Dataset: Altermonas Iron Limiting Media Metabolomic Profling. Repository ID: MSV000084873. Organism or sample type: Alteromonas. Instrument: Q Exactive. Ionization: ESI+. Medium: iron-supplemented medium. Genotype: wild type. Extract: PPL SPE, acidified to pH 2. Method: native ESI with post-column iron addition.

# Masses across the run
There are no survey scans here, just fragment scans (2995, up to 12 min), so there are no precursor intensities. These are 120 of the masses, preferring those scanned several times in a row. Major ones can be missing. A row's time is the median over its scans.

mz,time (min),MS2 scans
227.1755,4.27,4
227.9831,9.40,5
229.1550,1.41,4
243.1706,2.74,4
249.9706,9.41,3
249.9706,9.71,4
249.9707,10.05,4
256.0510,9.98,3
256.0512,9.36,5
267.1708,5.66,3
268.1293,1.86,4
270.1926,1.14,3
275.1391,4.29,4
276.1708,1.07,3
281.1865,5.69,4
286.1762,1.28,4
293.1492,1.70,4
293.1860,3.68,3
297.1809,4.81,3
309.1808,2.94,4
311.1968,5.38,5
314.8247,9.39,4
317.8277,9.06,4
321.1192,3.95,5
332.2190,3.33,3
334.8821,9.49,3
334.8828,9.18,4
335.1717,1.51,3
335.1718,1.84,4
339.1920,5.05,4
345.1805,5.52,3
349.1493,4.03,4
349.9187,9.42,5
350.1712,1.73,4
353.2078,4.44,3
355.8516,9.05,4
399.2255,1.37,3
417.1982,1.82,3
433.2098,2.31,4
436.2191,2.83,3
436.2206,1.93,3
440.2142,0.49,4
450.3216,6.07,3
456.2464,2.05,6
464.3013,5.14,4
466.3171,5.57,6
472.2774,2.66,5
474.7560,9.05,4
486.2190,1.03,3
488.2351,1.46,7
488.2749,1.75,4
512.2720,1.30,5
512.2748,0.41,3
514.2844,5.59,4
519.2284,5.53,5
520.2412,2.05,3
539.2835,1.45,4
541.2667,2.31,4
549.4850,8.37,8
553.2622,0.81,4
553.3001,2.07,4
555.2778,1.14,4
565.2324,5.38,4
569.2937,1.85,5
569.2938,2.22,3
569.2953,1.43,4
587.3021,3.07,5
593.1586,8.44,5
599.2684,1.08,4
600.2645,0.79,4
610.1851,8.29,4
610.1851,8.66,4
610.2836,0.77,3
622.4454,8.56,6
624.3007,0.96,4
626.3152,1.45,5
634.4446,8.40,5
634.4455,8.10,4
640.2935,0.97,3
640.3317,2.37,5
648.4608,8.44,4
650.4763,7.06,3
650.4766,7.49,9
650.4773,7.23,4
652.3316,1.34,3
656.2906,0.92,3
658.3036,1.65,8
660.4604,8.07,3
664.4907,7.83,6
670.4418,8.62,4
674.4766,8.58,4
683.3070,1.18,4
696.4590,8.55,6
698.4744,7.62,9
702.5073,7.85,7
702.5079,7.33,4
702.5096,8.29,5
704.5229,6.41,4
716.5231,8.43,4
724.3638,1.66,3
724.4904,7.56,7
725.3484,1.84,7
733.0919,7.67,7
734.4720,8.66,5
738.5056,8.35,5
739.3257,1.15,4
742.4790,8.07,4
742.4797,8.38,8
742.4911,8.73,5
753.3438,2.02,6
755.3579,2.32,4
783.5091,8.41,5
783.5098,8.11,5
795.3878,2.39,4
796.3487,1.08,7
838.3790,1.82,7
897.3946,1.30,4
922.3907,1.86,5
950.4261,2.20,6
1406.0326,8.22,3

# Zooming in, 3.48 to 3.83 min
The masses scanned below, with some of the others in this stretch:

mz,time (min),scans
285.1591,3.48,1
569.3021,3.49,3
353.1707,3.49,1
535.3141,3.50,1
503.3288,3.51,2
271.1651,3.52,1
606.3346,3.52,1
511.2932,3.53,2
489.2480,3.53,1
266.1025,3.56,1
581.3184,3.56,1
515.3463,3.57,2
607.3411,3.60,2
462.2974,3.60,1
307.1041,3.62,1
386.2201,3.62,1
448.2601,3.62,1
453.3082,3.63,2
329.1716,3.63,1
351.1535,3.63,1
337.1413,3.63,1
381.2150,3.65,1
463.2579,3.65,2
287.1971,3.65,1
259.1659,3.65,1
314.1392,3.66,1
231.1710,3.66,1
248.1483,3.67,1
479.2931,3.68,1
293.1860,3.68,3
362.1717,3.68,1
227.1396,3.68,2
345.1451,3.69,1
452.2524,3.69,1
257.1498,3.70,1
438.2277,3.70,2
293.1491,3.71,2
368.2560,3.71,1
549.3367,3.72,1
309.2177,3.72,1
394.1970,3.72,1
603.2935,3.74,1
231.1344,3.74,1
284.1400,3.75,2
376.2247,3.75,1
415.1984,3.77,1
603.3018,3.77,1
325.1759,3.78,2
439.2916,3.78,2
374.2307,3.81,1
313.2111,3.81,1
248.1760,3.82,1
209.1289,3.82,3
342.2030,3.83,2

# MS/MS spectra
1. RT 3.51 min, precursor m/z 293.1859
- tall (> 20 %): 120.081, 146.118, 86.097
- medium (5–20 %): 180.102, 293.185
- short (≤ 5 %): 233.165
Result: [M+H]+ of C16H24N2O3; a weak lead is COC(=O)C(CC(C)C)NC(=O)C(N)Cc1ccccc1 or something close to it. (p = 0.52). Class: Carboxylic acids and derivatives.
Fragment ions:
86.097 = C5H12N+
120.081 = C8H10N+ (C8H15NO3 lost)
146.118 = C7H16NO2+ (C9H9NO lost)
180.102 = C10H14NO2+ (C6H11NO lost)
293.185 = precursor
Chance of each structure for C16H24N2O3 [M+H]+:
COC(=O)C(CC(C)C)NC(=O)C(N)Cc1ccccc1: 38%
COC(=O)C(Cc1ccccc1)NC(=O)C(N)CC(C)C: 7%
CCC(C)C(NC(=O)C(N)Cc1ccccc1)C(=O)OC (in silico): 3%
none of these: 52%

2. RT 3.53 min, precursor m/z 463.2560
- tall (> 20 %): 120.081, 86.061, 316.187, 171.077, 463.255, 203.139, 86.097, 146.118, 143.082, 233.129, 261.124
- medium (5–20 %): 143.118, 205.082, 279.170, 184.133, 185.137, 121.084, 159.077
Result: Likely formula C23H34N4O6 ([M+H]+, ion C23H35N4O6+). (p = 0.97).
Fragment ions:
86.061 = C4H8NO+
86.097 = C5H12N+
120.081 = C8H10N+
143.082 = C6H11N2O2+
143.118 = C7H15N2O+
146.118 = C7H16NO2+
159.077 = C6H11N2O3+
171.077 = C7H11N2O3+
184.133 = C10H18NO2+
203.139 = C9H19N2O3+
205.082 = C7H13N2O5+
233.129 = C13H17N2O2+
261.124 = C14H17N2O3+
279.170 = C15H23N2O3+ (C8H12N2O3 lost)
316.187 = C14H26N3O5+ (C9H9NO lost)
463.255 = precursor

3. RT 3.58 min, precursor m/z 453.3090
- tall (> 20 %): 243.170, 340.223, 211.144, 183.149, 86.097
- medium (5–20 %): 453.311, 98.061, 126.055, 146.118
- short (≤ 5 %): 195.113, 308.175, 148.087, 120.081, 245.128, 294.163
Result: Likely formula C23H40N4O5 ([M+H]+, ion C23H41N4O5+). (p = 0.95). Class: Polypeptides.
Fragment ions:
86.097 = C5H12N+
98.061 = C5H8NO+
126.055 = C6H8NO2+
146.118 = C7H16NO2+
183.149 = C10H19N2O+
211.144 = C11H19N2O2+
243.170 = C12H23N2O3+
340.223 = C17H30N3O4+ (C6H11NO lost)
453.311 = precursor
Chance of each structure for C23H40N4O5 [M+H]+:
CCC(C)C(N)C(=O)N1CCCC1C(=O)N1CCCC1C(=O)NC(CC(C)C)C(=O)OC (in silico): 6%
COC(=O)C(CC(C)C)NC(=O)C1CCCN1C(=O)C1CCCN1C(=O)C(N)CC(C)C (in silico): 4%
none of these: 90%

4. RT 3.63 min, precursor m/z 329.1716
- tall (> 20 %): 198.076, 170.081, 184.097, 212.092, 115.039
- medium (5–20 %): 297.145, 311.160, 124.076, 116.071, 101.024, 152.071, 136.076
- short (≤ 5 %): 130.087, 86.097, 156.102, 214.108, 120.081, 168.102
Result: Likely formula C15H24N2O6 ([M+H]+, ion C15H25N2O6+). (p = 1.00).
Fragment ions:
101.024 = C4H5O3+
115.039 = C5H7O3+
116.071 = C5H10NO2+
124.076 = C7H10NO+
136.076 = C8H10NO+ (C7H15NO5 lost)
152.071 = C8H10NO2+ (C7H15NO4 lost)
170.081 = C8H12NO3+ (C7H13NO3 lost)
184.097 = C9H14NO3+ (C6H11NO3 lost)
198.076 = C9H12NO4+ (C6H13NO2 lost)
212.092 = C10H14NO4+ (C5H11NO2 lost)
297.145 = C14H21N2O5+ (CH4O lost)
311.160 = C15H23N2O5+ (H2O lost)

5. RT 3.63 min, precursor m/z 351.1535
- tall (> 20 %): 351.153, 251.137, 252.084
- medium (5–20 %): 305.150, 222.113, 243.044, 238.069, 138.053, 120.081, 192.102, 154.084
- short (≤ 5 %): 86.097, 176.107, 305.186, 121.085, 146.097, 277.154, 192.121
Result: Appears at about the same time as scan 4, and together they fit one molecule, C15H24N2O6, as [M+H]+ there and [M+Na]+ here. So this ion is probably C15H24N2NaO6+.
Fragment ions:
86.097 = C5H12N+
120.081 = C8H10N+
138.053 = C5H9NNaO2+
146.097 = C10H12N+
154.084 = C6H13NNaO2+ (C9H11NO4 lost)
176.107 = C11H14NO+ (C4H10NNaO5 lost)
192.102 = C11H14NO2+ (C4H10NNaO4 lost)
222.113 = C12H16NO3+ (C3H8NNaO3 lost)
238.069 = C9H13NNaO5+ (C6H11NO lost)
251.137 = C11H20N2NaO3+ (C4H4O3 lost)
252.084 = C10H15NNaO5+ (C5H9NO lost)
277.154 = C15H21N2O3+
351.153 = precursor

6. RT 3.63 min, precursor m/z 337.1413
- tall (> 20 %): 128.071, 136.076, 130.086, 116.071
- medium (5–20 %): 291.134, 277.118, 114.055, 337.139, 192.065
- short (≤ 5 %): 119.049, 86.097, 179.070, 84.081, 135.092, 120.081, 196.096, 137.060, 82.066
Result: Likely formula C16H20N2O6 ([M+H]+, ion C16H21N2O6+). (p = 0.96). Class: Carboxylic acids and derivatives.
Fragment ions:
84.081 = C5H10N+
86.097 = C5H12N+
114.055 = C5H8NO2+
116.071 = C5H10NO2+
119.049 = C8H7O+
128.071 = C6H10NO2+
130.086 = C6H12NO2+
136.076 = C8H10NO+
179.070 = C10H11O3+ (C6H10N2O3 lost)
192.065 = C10H10NO3+ (C6H11NO3 lost)
277.118 = C14H17N2O4+ (C2H4O2 lost)
291.134 = C15H19N2O4+ (CH2O2 lost)
337.139 = precursor

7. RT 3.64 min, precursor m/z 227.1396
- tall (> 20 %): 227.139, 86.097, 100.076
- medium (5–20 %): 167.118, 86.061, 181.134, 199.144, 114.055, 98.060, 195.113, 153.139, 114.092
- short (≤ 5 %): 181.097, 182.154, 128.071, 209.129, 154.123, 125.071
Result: Likely formula C11H18N2O3 ([M+H]+, ion C11H19N2O3+). (p = 0.96). Class: Carboxylic acids and derivatives.
Fragment ions:
86.061 = C4H8NO+ (C7H11NO2 lost)
86.097 = C5H12N+ (C6H7NO3 lost)
98.060 = C5H8NO+ (C6H11NO2 lost)
100.076 = C5H10NO+ (C6H9NO2 lost)
114.055 = C5H8NO2+ (C6H11NO lost)
114.092 = C6H12NO+ (C5H7NO2 lost)
125.071 = C6H9N2O+ (C5H10O2 lost)
128.071 = C6H10NO2+ (C5H9NO lost)
153.139 = C9H17N2+ (C2H2O3 lost)
154.123 = C9H16NO+ (C2H3NO2 lost)
167.118 = C9H15N2O+ (C2H4O2 lost)
181.097 = C9H13N2O2+ (C2H6O lost)
181.134 = C10H17N2O+ (CH2O2 lost)
195.113 = C10H15N2O2+ (CH4O lost)
199.144 = C10H19N2O2+ (CO lost)
209.129 = C11H17N2O2+ (H2O lost)
227.139 = precursor

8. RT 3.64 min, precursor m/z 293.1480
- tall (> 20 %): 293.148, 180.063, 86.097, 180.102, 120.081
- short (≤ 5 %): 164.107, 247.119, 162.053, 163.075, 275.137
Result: Likely formula C13H22N2O4 ([M+Na]+, ion C13H22N2NaO4+). (p = 0.85). Class: Carboxylic acids and derivatives. This ion alone may not settle the call.
Fragment ions:
86.097 = C5H12N+
120.081 = C8H10N+ (C5H12NNaO4 lost)
164.107 = C10H14NO+ (C3H8NNaO3 lost)
180.063 = C7H11NNaO3+ (C6H11NO lost)
180.102 = C10H14NO2+ (C3H8NNaO2 lost)
293.148 = precursor

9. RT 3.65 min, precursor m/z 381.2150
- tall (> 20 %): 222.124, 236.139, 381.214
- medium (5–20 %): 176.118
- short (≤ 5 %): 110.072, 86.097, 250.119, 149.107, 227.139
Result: Formula candidates: C18H29N4O5+ 0.12. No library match.

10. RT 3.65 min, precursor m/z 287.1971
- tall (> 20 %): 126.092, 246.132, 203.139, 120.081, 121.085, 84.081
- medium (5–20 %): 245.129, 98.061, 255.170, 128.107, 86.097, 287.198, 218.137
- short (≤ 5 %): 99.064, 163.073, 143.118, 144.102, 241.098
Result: Best ion formula, uncertain: C14H27N2O4+. (p = 0.59).
Fragment ions:
84.081 = C5H10N+
86.097 = C5H12N+
98.061 = C5H8NO+ (C9H19NO3 lost)
120.081 = C8H10N+
126.092 = C7H12NO+ (C7H15NO3 lost)
128.107 = C7H14NO+ (C7H13NO3 lost)
143.118 = C7H15N2O+ (C7H12O3 lost)
203.139 = C9H19N2O3+ (C5H8O lost)
255.170 = C13H23N2O3+ (CH4O lost)
287.198 = precursor

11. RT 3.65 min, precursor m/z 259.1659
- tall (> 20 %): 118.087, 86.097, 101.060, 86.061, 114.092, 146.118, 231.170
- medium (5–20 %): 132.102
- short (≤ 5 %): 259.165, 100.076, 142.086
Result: Likely formula C12H22N2O4 ([M+H]+, ion C12H23N2O4+). (p = 0.91). Class: Carboxylic acids and derivatives.
Fragment ions:
86.061 = C4H8NO+ (C8H15NO3 lost)
86.097 = C5H12N+ (C7H11NO4 lost)
101.060 = C5H9O2+ (C7H14N2O2 lost)
114.092 = C6H12NO+ (C6H11NO3 lost)
118.087 = C5H12NO2+ (C7H11NO2 lost)
132.102 = C6H14NO2+ (C6H9NO2 lost)
146.118 = C7H16NO2+ (C5H7NO2 lost)
231.170 = C11H23N2O3+ (CO lost)
259.165 = precursor

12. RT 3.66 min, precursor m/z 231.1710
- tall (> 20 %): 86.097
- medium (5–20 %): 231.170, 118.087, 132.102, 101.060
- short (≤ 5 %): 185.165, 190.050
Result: [M+H]+ of C11H22N2O3; a weak lead is H-Ile-Val-OH, CCC(C)C(N)C(=O)NC(C(=O)O)C(C)C or something close to it. (p = 0.56). Class: Carboxylic acids and derivatives.
Fragment ions:
86.097 = C5H12N+ (C6H11NO3 lost)
101.060 = C5H9O2+ (C6H14N2O lost)
118.087 = C5H12NO2+ (C6H11NO lost)
132.102 = C6H14NO2+ (C5H9NO lost)
185.165 = C10H21N2O+ (CH2O2 lost)
231.170 = precursor
Chance of each structure for C11H22N2O3 [M+H]+:
H-Ile-Val-OH, CCC(C)C(N)C(=O)NC(C(=O)O)C(C)C: 13%
Leucylvaline, CC(C)CC(N)C(=O)NC(C(=O)O)C(C)C: 6%
none of these: 81%

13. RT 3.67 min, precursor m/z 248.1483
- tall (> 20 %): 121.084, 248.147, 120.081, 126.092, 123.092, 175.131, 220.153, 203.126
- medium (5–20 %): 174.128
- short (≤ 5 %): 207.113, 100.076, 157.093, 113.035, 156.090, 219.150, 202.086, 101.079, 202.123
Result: Precursor loses CO to 220.153, CH3NO to 203.126. Low-mass fragments fit 174.128 C12H16N+, 126.092 C7H12NO+, 123.092 C7H11N2+, 120.081 C8H10N+. No confident formula. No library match.

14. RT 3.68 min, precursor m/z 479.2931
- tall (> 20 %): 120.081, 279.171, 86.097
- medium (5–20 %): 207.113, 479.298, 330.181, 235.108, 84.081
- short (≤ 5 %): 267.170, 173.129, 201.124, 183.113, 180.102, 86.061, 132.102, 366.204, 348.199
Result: Low-mass fragments fit 120.081 C8H10N+, 86.097 C5H12N+, 84.081 C5H10N+. Formula candidates: C26H43N2O4S+ 0.37. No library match.

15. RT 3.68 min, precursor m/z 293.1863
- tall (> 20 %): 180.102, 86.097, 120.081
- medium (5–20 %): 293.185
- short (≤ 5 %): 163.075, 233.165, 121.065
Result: Composition C16H25N2O3+; not identified further. (p = 1.00). Class: Carboxylic acids and derivatives.
Fragment ions:
86.097 = C5H12N+
120.081 = C8H10N+ (C8H15NO3 lost)
180.102 = C10H14NO2+ (C6H11NO lost)
293.185 = precursor

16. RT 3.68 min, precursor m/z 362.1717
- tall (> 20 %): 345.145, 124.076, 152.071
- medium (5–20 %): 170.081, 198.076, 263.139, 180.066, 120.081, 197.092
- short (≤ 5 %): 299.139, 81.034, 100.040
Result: Composition C18H24N3O5+; not identified further. (p = 0.99). Class: Carboxylic acids and derivatives.
Fragment ions:
120.081 = C8H10N+
124.076 = C7H10NO+
152.071 = C8H10NO2+
170.081 = C8H12NO3+ (C10H12N2O2 lost)
180.066 = C9H10NO3+ (C9H14N2O2 lost)
197.092 = C9H13N2O3+ (C9H11NO2 lost)
198.076 = C9H12NO4+ (C9H12N2O lost)
263.139 = C14H19N2O3+ (C4H5NO2 lost)
299.139 = C17H19N2O3+ (CH5NO2 lost)
345.145 = C18H21N2O5+ (NH3 lost)

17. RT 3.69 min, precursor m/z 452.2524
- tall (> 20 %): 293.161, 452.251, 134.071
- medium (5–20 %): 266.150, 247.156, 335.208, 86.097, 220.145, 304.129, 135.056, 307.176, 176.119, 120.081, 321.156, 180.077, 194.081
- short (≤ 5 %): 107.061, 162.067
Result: Low-mass fragments fit 134.071 C7H8N3+, 120.081 C8H10N+, 86.097 C5H12N+. Formula candidates: C21H34N5O6+ 0.14. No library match.

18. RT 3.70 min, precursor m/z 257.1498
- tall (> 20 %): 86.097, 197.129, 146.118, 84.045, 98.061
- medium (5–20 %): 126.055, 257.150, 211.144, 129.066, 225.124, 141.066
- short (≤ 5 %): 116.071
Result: Likely formula C12H20N2O4 ([M+H]+, ion C12H21N2O4+). (p = 0.70). Class: Carboxylic acids and derivatives.
Fragment ions:
84.045 = C4H6NO+ (C8H15NO3 lost)
86.097 = C5H12N+ (C7H9NO4 lost)
98.061 = C5H8NO+ (C7H13NO3 lost)
116.071 = C5H10NO2+ (C7H11NO2 lost)
126.055 = C6H8NO2+ (C6H13NO2 lost)
129.066 = C5H9N2O2+ (C7H12O2 lost)
141.066 = C6H9N2O2+ (C6H12O2 lost)
146.118 = C7H16NO2+ (C5H5NO2 lost)
197.129 = C10H17N2O2+ (C2H4O2 lost)
211.144 = C11H19N2O2+ (CH2O2 lost)
225.124 = C11H17N2O3+ (CH4O lost)
257.150 = precursor
Chance of each structure for C12H20N2O4 [M+H]+:
Pyroglutamylleucine methyl ester, COC(=O)C(CC(C)C)NC(=O)C1CCC(=O)N1: 18%
none of these: 82%

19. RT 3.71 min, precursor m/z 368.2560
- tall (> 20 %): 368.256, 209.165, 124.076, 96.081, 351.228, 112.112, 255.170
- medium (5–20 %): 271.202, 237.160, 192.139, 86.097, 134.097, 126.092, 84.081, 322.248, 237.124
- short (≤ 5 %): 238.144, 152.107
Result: Best ion formula, uncertain: C19H34N3O4+. (p = 0.80).
Fragment ions:
84.081 = C5H10N+
86.097 = C5H12N+
96.081 = C6H10N+
112.112 = C7H14N+
124.076 = C7H10NO+
126.092 = C7H12NO+
134.097 = C9H12N+
152.107 = C9H14NO+
192.139 = C12H18NO+ (C7H16N2O3 lost)
209.165 = C12H21N2O+ (C7H13NO3 lost)
237.124 = C12H17N2O3+ (C7H17NO lost)
237.160 = C13H21N2O2+ (C6H13NO2 lost)
238.144 = C13H20NO3+ (C6H14N2O lost)
255.170 = C13H23N2O3+ (C6H11NO lost)
271.202 = C14H27N2O3+ (C5H7NO lost)
351.228 = C19H31N2O4+ (NH3 lost)
368.256 = precursor

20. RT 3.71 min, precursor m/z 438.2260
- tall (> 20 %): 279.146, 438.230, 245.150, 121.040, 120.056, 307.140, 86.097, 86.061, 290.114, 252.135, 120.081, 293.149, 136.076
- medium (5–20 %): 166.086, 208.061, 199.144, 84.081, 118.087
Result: Low-mass fragments fit 136.076 C8H10NO+, 120.081 C8H10N+, 120.056 C6H6N3+, 118.087 C5H12NO2+, 86.097 C5H12N+, 86.061 C4H8NO+, 84.081 C5H10N+. No confident formula. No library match.

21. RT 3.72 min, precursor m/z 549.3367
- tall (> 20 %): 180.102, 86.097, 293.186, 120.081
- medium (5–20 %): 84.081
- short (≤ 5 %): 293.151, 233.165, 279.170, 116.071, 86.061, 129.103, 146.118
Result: Low-mass fragments fit 120.081 C8H10N+, 86.097 C5H12N+, 84.081 C5H10N+. No confident formula. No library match.

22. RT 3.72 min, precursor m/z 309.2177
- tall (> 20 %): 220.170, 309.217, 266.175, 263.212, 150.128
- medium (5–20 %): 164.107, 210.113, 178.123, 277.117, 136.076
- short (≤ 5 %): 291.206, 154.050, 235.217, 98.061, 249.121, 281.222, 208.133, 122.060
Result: Likely formula C17H28N2O3 ([M+H]+, ion C17H29N2O3+). (p = 0.81). Class: Carboxylic acids and derivatives.
Fragment ions:
136.076 = C8H10NO+ (C9H19NO2 lost)
150.128 = C10H16N+ (C7H13NO3 lost)
154.050 = C7H8NO3+ (C10H21N lost)
164.107 = C10H14NO+ (C7H15NO2 lost)
178.123 = C11H16NO+ (C6H13NO2 lost)
210.113 = C11H16NO3+ (C6H13N lost)
220.170 = C14H22NO+ (C3H7NO2 lost)
263.212 = C16H27N2O+ (CH2O2 lost)
266.175 = C15H24NO3+ (C2H5N lost)
291.206 = C17H27N2O2+ (H2O lost)
309.217 = precursor

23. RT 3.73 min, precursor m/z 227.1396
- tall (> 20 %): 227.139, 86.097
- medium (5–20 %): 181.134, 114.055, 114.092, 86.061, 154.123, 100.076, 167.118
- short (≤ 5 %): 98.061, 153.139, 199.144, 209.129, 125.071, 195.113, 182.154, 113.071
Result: Composition C11H19N2O3+; not identified further. (p = 1.00). Class: Carboxylic acids and derivatives.
Fragment ions:
86.061 = C4H8NO+ (C7H11NO2 lost)
86.097 = C5H12N+ (C6H7NO3 lost)
98.061 = C5H8NO+ (C6H11NO2 lost)
100.076 = C5H10NO+ (C6H9NO2 lost)
114.055 = C5H8NO2+ (C6H11NO lost)
114.092 = C6H12NO+ (C5H7NO2 lost)
153.139 = C9H17N2+ (C2H2O3 lost)
154.123 = C9H16NO+ (C2H3NO2 lost)
167.118 = C9H15N2O+ (C2H4O2 lost)
181.134 = C10H17N2O+ (CH2O2 lost)
199.144 = C10H19N2O2+ (CO lost)
209.129 = C11H17N2O2+ (H2O lost)
227.139 = precursor

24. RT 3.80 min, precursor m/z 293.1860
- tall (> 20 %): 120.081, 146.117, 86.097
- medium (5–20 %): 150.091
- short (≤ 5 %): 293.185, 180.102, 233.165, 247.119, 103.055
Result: Composition C16H25N2O3+; not identified further. (p = 1.00).
Fragment ions:
86.097 = C5H12N+
120.081 = C8H10N+ (C8H15NO3 lost)
146.117 = C7H16NO2+ (C9H9NO lost)
150.091 = C9H12NO+ (C7H13NO2 lost)
180.102 = C10H14NO2+ (C6H11NO lost)
293.185 = precursor

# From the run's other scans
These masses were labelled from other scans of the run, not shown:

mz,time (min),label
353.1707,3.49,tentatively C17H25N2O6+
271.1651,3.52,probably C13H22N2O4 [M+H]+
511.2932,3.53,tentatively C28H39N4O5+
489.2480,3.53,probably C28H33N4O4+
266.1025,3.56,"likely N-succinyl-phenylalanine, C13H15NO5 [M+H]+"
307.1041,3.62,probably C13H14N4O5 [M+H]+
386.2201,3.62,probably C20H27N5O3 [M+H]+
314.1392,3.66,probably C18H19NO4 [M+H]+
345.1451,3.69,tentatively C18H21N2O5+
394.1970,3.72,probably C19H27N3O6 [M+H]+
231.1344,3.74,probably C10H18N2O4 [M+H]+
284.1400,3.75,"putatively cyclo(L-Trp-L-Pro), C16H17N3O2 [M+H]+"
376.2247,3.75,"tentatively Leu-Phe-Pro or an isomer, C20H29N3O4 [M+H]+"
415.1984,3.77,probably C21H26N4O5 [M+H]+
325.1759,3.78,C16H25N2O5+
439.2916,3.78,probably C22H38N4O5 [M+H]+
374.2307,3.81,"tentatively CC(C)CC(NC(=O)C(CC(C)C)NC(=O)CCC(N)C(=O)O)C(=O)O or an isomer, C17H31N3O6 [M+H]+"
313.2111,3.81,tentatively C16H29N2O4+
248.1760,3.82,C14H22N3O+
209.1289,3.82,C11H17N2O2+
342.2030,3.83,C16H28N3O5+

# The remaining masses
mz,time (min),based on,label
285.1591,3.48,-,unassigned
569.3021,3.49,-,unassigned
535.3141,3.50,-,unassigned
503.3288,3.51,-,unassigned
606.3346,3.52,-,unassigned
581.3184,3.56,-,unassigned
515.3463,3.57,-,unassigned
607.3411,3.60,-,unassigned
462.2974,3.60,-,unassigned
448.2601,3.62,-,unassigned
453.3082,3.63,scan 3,probably C23H40N4O5 [M+H]+
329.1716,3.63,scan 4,probably C15H24N2O6 [M+H]+
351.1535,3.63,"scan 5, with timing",probably [M+Na]+ of the molecule that gives 329.1716 (C15H24N2O6)
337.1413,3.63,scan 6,probably C16H20N2O6 [M+H]+
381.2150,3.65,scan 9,unassigned
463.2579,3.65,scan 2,probably C23H34N4O6 [M+H]+
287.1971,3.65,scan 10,tentatively C14H27N2O4+
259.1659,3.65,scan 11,probably C12H22N2O4 [M+H]+
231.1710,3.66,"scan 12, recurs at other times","tentatively H-Ile-Val-OH or an isomer, C11H22N2O3 [M+H]+ (perhaps background, or a peak's tail)"
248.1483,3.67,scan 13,unassigned
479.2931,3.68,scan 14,unassigned
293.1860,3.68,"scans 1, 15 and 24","tentatively COC(=O)C(CC(C)C)NC(=O)C(N)Cc1ccccc1 or an isomer, C16H24N2O3 [M+H]+"
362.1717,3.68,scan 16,C18H24N3O5+
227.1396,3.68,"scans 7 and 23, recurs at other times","probably C11H18N2O3 [M+H]+ (perhaps background, or a peak's tail)"
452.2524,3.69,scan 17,unassigned
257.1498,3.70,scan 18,probably C12H20N2O4 [M+H]+
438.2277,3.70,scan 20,unassigned
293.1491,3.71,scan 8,probably C13H22N2O4 [M+Na]+
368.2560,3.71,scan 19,tentatively C19H34N3O4+
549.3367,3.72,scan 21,unassigned
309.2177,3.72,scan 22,probably C17H28N2O3 [M+H]+
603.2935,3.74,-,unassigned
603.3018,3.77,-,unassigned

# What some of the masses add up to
- At 3.63 min, 2 masses probably come from one molecule, C15H24N2O6: 329.1716 [M+H]+ and 351.1535 [M+Na]+.